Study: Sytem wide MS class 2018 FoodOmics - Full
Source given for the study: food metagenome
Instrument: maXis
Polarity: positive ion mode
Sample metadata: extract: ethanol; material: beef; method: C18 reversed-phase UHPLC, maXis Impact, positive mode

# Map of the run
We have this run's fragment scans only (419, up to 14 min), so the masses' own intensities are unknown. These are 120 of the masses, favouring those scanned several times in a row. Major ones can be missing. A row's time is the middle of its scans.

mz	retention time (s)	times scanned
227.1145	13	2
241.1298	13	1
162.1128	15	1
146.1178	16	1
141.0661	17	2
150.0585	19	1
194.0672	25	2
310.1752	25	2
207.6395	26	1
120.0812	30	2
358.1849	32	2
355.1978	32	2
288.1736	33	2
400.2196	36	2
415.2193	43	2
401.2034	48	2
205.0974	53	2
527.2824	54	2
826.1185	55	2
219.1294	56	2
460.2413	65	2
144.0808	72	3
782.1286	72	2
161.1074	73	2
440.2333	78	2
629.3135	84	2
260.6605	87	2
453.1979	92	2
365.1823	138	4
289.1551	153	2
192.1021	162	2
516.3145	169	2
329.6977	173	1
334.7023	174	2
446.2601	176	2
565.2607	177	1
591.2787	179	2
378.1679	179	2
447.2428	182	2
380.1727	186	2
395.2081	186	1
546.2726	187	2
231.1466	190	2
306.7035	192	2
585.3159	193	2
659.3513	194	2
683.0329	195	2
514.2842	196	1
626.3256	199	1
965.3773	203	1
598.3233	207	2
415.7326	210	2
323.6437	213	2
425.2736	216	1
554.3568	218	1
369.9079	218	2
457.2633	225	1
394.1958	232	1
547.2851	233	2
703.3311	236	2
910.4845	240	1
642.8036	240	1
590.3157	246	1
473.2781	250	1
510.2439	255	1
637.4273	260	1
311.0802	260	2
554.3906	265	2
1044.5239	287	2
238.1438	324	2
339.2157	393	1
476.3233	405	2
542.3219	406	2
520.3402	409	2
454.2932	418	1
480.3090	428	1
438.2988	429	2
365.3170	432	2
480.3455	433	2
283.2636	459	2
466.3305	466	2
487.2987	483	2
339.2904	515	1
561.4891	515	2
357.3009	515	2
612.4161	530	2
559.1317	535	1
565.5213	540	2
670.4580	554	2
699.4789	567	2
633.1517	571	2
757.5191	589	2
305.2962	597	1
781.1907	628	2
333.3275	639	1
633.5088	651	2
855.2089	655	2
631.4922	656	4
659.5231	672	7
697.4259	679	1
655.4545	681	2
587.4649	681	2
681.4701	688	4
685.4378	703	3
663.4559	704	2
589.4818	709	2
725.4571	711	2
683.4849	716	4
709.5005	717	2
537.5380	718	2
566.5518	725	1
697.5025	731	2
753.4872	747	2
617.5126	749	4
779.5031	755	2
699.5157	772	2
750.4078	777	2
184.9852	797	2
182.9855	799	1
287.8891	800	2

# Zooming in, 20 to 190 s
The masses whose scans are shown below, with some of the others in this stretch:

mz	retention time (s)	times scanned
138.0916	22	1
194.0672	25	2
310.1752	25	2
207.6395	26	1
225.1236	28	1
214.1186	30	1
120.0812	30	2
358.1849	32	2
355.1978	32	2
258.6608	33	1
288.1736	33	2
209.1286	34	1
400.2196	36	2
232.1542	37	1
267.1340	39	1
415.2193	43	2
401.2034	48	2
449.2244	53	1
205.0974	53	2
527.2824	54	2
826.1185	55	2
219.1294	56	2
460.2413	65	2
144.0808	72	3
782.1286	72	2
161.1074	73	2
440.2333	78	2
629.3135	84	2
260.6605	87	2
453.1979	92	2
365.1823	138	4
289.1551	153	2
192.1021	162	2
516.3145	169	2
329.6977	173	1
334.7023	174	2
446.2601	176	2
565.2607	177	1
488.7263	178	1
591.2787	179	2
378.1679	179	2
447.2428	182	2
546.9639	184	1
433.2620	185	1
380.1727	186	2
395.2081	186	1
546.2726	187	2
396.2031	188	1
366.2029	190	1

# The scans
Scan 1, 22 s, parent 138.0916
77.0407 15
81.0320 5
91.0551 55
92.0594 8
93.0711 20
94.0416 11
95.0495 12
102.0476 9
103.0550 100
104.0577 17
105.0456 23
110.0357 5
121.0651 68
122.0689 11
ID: The ion is C8H12NO+. Another ion of the same compound would help confirm this.
Annotated peaks: 91.0551 C7H7+; 93.0711 C7H9+; 94.0416 C6H6O+•; 95.0495 C6H7O+; 103.0550 C8H7+; 121.0651 C8H9O+

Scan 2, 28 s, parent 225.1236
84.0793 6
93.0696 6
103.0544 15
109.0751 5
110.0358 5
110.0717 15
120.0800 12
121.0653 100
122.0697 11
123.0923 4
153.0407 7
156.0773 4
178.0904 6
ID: The ion is C11H17N2O3+.
Annotated peaks: 93.0696 C7H9+; 103.0544 C8H7+; 121.0653 C8H9O+; 123.0923 C7H11N2+

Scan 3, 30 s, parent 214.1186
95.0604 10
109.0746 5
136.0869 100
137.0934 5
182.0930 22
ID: Likely formula C9H15N3O3 ([M+H]+, ion C9H16N3O3+).
Annotated peaks: 95.0604 C5H7N2+; 136.0869 C7H10N3+; 137.0934 C4H13N2O3+; 182.0930 C8H12N3O2+
Structure candidates for C9H15N3O3 [M+H]+, most likely first: COCCNC(Cc1cnc[nH]1)C(=O)O (in silico): 13%; 2-(2-hydroxypropylamino)-3-(1H-imidazol-5-yl)propanoic acid, CC(O)CNC(Cc1cnc[nH]1)C(=O)O: 6%; CC(CO)NC(Cc1cnc[nH]1)C(=O)O: 4%; other: 77%

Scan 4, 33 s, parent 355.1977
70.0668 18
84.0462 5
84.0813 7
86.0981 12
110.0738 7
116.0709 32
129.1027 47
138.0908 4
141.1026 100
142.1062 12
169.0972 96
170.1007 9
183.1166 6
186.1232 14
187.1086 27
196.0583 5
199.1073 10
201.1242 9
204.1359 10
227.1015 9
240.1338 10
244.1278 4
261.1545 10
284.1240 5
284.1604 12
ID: [M+H]+ of C16H26N4O5; a weak lead is CC(N)C(=O)N1CCCC1C(=O)NC(C)C(=O)N1CCCC1C(=O)O or something close to it.
Annotated peaks: 84.0813 C5H10N+; 116.0709 C5H10NO2+; 129.1027 C6H13N2O+; 141.1026 C7H13N2O+; 169.0972 C8H13N2O2+; 183.1166 C14H15+; 187.1086 C8H15N2O3+; 201.1242 C9H17N2O3+; 284.1240 C12H18N3O5+; 284.1604 C13H22N3O4+

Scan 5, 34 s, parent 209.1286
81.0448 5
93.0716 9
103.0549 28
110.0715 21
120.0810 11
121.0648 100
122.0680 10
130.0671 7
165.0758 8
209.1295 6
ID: The ion is C11H17N2O2+.
Annotated peaks: 81.0448 C4H5N2+; 103.0549 C8H7+; 120.0810 C8H10N+; 121.0648 C8H9O+; 209.1295 precursor

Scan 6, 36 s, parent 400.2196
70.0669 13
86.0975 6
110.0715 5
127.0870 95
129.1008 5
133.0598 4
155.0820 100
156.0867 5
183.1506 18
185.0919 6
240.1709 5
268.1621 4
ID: Likely formula C17H29N5O6 ([M+H]+, ion C17H30N5O6+). Class: Polypeptides.
Annotated peaks: 86.0975 C5H12N+; 110.0715 C5H8N3+; 127.0870 C6H11N2O+; 155.0820 C7H11N2O2+; 183.1506 C10H19N2O+; 185.0919 C8H13N2O3+; 240.1709 C12H22N3O2+; 268.1621 C8H22N5O5+
Structure candidates for C17H29N5O6 [M+H]+, most likely first: CC(C)CC(NC(=O)C1CCCN1C(=O)CN)C(=O)NC(CC(N)=O)C(=O)O (in silico): 7%; CCC(C)C(NC(=O)C1CCCN1C(=O)CN)C(=O)NC(CC(N)=O)C(=O)O (in silico): 3%; other: 90%

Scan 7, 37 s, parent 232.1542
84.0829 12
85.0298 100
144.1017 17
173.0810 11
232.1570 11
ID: [M+H]+ of CAR 4:0, C11H21NO4 (rule-based lipid annotation).
Annotated peaks: 144.1017 C7H14NO2+; 173.0810 C8H13O4+; 232.1570 precursor

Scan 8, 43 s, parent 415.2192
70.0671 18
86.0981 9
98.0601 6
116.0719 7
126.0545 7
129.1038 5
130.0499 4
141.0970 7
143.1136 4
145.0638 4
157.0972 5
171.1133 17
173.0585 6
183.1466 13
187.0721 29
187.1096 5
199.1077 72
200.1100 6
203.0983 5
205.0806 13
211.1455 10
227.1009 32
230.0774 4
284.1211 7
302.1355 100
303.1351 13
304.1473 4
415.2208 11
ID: Likely formula C18H30N4O7 ([M+H]+, ion C18H31N4O7+). Class: Polypeptides.
Annotated peaks: 98.0601 C5H8NO+; 116.0719 C5H10NO2+; 126.0545 C6H8NO2+; 130.0499 C5H8NO3+; 157.0972 C7H13N2O2+; 171.1133 C8H15N2O2+; 187.0721 C7H11N2O4+; 199.1077 C9H15N2O3+; 211.1455 C11H19N2O2+; 230.0774 C8H12N3O5+; 302.1355 C12H20N3O6+; 303.1351 C16H19N2O4+; 415.2208 precursor
Structure candidates for C18H30N4O7 [M+H]+, most likely first: CCC(C)C(N)C(=O)N1CCCC1C(=O)NC(CCC(=O)O)C(=O)NCC(=O)O (in silico): 9%; CC(C)CC(N)C(=O)N1CCCC1C(=O)NC(CCC(=O)O)C(=O)NCC(=O)O (in silico): 7%; other: 84%

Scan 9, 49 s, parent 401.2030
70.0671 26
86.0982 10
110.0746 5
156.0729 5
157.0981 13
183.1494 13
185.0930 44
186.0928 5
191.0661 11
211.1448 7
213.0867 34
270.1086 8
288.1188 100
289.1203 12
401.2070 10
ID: Likely formula C17H28N4O7 ([M+H]+, ion C17H29N4O7+).
Annotated peaks: 157.0981 C7H13N2O2+; 183.1494 C10H19N2O+; 185.0930 C8H13N2O3+; 186.0928 C12H12NO+; 191.0661 C6H11N2O5+; 211.1448 C11H19N2O2+; 213.0867 C9H13N2O4+; 270.1086 C11H16N3O5+; 288.1188 C11H18N3O6+; 401.2070 precursor

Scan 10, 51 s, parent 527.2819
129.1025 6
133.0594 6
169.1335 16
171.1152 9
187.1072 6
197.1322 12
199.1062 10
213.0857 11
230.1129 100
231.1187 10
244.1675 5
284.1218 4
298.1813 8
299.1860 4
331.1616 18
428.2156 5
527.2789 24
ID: Likely formula C23H38N6O8 ([M+H]+, ion C23H39N6O8+). Class: Peptidomimetics.
Annotated peaks: 129.1025 C6H13N2O+; 169.1335 C9H17N2O+; 197.1322 C15H17+; 199.1062 C7H13N5O2+•; 230.1129 C7H14N6O3+•; 284.1218 C7H18N5O7+; 298.1813 C19H24NO2+; 299.1860 C16H27O5+; 331.1616 C13H23N4O6+; 428.2156 C18H30N5O7+; 527.2789 precursor
Structure candidates for C23H38N6O8 [M+H]+, most likely first: CC(C)C(N)C(=O)N1CCCC1C(=O)NC(C(=O)N1CCCC1C(=O)NC(CC(N)=O)C(=O)O)C(C)O (in silico): 20%; other: 80%

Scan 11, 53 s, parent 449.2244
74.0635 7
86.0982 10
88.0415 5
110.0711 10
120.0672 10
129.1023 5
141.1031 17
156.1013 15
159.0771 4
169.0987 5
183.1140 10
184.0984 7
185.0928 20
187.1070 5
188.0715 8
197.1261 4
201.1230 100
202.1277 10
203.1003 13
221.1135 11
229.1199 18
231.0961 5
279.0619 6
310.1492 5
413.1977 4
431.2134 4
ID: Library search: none. Formula: undetermined. Small ions: 141.1031 C7H13N2O+, 110.0711 C5H8N3+.

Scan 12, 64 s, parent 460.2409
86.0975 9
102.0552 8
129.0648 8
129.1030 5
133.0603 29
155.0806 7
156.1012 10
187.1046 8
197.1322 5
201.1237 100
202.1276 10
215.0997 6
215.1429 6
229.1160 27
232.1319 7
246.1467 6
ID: The ion is C19H34N5O8+.
Annotated peaks: 86.0975 C5H12N+; 102.0552 C4H8NO2+; 129.1030 C6H13N2O+; 133.0603 C4H9N2O3+; 197.1322 C15H17+; 201.1237 C9H17N2O3+; 215.0997 C4H15N4O6+; 215.1429 C15H19O+; 229.1160 C5H17N4O6+

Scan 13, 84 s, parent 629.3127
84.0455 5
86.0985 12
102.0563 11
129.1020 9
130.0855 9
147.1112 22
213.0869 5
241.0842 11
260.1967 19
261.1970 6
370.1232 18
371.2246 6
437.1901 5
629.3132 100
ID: Likely formula C27H44N6O11 ([M+H]+, ion C27H45N6O11+).
Annotated peaks: 84.0455 C4H6NO+; 102.0563 C4H8NO2+; 129.1020 C6H13N2O+; 213.0869 C9H13N2O4+; 241.0842 C11H9N6O+; 261.1970 C16H25N2O+; 437.1901 C16H29N4O10+; 629.3132 precursor
Structure candidates, most likely first: CCC(C)C(NC(=O)C(CCC(=O)O)NC(=O)C(CCC(=O)O)NC(=O)C1CCC(=O)N1)C(=O)NC(CCCCN)C(=O)O as [M+H]+ (in silico): 8%; CC(C)CC(NC(=O)C(CCC(=O)O)NC(=O)C(CCC(=O)O)NC(=O)C1CCC(=O)N1)C(=O)NC(CCCCN)C(=O)O as [M+H]+ (in silico): 7%; CC(C)CC(NC(=O)C(CCC(=O)O)NC(=O)C(CCC(=O)O)NC(=O)C(N)CCC(=O)O)C(=O)NC(CCCCN)C(=O)O as [M+H-H2O]+: 3%; other: 82%

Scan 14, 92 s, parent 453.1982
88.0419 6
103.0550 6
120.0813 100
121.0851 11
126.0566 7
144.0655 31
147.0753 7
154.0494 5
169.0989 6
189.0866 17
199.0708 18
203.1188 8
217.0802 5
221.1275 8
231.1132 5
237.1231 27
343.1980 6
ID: Likely formula C20H28N4O8 ([M+H]+, ion C20H29N4O8+). Class: Polypeptides.
Annotated peaks: 103.0550 C8H7+; 120.0813 C8H10N+; 144.0655 C6H10NO3+; 203.1188 C12H15N2O+; 231.1132 C13H15N2O2+; 237.1231 C12H17N2O3+

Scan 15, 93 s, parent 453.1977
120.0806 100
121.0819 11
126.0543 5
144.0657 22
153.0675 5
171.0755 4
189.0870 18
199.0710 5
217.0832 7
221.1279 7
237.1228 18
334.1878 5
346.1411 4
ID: Likely formula C20H28N4O8 ([M+H]+, ion C20H29N4O8+). Class: Polypeptides.
Annotated peaks: 120.0806 C8H10N+; 144.0657 C6H10NO3+; 189.0870 C7H13N2O4+; 199.0710 C8H11N2O4+; 217.0832 C8H13N2O5+; 346.1411 C17H20N3O5+

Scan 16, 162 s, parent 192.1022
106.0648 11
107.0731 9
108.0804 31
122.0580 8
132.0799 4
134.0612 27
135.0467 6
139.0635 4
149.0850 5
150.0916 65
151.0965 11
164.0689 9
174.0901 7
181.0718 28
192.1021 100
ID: The ion is C11H14NO2+.
Annotated peaks: 106.0648 C7H8N+; 107.0731 C7H9N+•; 108.0804 C7H10N+; 134.0612 C8H8NO+; 150.0916 C9H12NO+; 192.1021 precursor

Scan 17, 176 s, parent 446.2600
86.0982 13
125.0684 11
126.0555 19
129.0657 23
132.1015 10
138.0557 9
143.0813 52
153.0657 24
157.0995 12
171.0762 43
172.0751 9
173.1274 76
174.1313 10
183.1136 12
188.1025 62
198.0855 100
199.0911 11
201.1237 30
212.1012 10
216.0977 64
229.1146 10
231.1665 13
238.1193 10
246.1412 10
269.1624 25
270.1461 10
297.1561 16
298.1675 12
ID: Likely formula C19H35N5O7 ([M+H]+, ion C19H36N5O7+).
Annotated peaks: 126.0555 C6H8NO2+; 129.0657 C5H9N2O2+; 132.1015 C6H14NO2+; 138.0557 C7H8NO2+; 143.0813 C6H11N2O2+; 153.0657 C7H9N2O2+; 171.0762 C7H11N2O3+; 183.1136 C9H15N2O2+; 201.1237 C9H17N2O3+; 216.0977 C8H14N3O4+; 229.1146 C5H17N4O6+; 238.1193 C11H16N3O3+; 269.1624 C12H21N4O3+; 270.1461 C12H20N3O4+; 297.1561 C13H21N4O4+; 298.1675 C16H20N5O+
Structure candidates for C19H35N5O7 [M+H]+, most likely first: CC(C)CC(NC(=O)C(NC(=O)C(NC(=O)C(N)CC(N)=O)C(C)O)C(C)C)C(=O)O (in silico): 9%; CCC(C)C(NC(=O)C(NC(=O)C(NC(=O)C(N)CC(N)=O)C(C)O)C(C)C)C(=O)O (in silico): 5%; other: 86%

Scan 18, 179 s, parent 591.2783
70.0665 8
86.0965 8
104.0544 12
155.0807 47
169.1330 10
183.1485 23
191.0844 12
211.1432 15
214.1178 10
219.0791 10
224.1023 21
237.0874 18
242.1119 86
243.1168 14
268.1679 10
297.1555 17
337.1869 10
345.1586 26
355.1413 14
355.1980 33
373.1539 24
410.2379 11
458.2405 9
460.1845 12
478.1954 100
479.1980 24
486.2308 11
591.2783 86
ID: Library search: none. Formula: undetermined. Small ions: 86.0965 C5H12N+.

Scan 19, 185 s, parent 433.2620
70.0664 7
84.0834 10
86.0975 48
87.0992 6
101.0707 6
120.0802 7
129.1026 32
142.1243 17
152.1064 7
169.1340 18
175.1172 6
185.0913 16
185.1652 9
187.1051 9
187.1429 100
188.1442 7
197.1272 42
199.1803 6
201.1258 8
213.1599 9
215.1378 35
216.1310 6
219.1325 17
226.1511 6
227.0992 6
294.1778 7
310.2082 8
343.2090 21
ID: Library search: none. Formula: undetermined. Small ions: 169.1340 C9H17N2O+, 129.1026 C6H13N2O+, 101.0707 C4H9N2O+.

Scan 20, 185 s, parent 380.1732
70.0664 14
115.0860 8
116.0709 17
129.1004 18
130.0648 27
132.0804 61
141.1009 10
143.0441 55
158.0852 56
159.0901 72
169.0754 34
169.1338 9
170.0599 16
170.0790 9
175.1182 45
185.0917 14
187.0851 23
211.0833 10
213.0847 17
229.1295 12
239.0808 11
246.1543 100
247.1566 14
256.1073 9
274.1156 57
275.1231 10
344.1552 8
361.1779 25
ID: Formula C17H22FN5O4 ([M+H]+), rings plus double bonds: 9. No structure assigned.
Annotated peaks: 115.0860 C5H11N2O+; 116.0709 C5H10NO2+; 130.0648 C9H8N+; 132.0804 C9H10N+; 169.1338 C9H17N2O+; 170.0599 C11H8NO+; 211.0833 C8H11N4O3+; 229.1295 C9H17N4O3+; 246.1543 C15H19FN2+•

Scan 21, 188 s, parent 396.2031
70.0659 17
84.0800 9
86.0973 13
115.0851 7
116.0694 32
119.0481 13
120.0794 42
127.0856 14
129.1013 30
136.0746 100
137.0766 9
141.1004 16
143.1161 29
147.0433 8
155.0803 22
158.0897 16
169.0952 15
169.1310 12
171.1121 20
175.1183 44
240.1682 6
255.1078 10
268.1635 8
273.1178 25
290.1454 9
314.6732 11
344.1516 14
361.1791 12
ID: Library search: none. Formula: undetermined. Small ions: 86.0973 C5H12N+, 70.0659 C4H8N+. Possible markers: 70.0659 (proline immonium).

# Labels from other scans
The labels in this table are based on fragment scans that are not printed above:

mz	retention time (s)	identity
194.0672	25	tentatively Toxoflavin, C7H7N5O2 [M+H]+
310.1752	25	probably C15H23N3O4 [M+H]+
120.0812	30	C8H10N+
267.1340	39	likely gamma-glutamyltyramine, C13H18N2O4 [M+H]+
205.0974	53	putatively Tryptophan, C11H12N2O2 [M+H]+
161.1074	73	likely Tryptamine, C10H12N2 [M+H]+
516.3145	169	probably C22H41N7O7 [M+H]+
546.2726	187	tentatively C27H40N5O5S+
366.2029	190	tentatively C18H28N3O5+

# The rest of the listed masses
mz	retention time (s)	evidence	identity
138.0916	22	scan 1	probably C8H12NO+
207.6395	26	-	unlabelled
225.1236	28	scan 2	C11H17N2O3+
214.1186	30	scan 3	probably C9H15N3O3 [M+H]+
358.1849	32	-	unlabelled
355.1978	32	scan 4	tentatively CC(N)C(=O)N1CCCC1C(=O)NC(C)C(=O)N1CCCC1C(=O)O or an isomer, C16H26N4O5 [M+H]+
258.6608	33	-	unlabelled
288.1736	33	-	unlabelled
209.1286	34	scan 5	C11H17N2O2+
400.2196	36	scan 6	probably C17H29N5O6 [M+H]+
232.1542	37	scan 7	CAR 4:0, C11H21NO4 [M+H]+
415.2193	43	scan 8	probably C18H30N4O7 [M+H]+
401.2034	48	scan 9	probably C17H28N4O7 [M+H]+
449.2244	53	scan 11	unlabelled
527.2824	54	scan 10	probably C23H38N6O8 [M+H]+
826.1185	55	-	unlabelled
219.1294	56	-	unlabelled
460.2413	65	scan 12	C19H34N5O8+
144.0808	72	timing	probably [M+H-NH3]+ of the molecule that gives 161.1074 (likely Tryptamine)
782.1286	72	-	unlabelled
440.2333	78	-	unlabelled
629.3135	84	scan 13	probably C27H44N6O11 [M+H]+
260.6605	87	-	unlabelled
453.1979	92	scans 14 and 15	probably C20H28N4O8 [M+H]+
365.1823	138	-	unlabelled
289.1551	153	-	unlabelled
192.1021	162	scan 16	C11H14NO2+
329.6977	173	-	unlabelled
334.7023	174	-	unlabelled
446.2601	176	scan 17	probably C19H35N5O7 [M+H]+
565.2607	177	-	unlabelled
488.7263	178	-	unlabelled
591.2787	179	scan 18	unlabelled
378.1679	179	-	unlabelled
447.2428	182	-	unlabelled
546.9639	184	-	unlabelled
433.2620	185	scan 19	unlabelled
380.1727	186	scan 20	probably C17H22FN5O4 [M+H]+
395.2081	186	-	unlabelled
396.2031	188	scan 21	unlabelled

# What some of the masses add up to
- At 73 s, 2 masses probably come from one molecule, likely Tryptamine (C10H12N2): 161.1074 [M+H]+ and 144.0808 [M+H-NH3]+.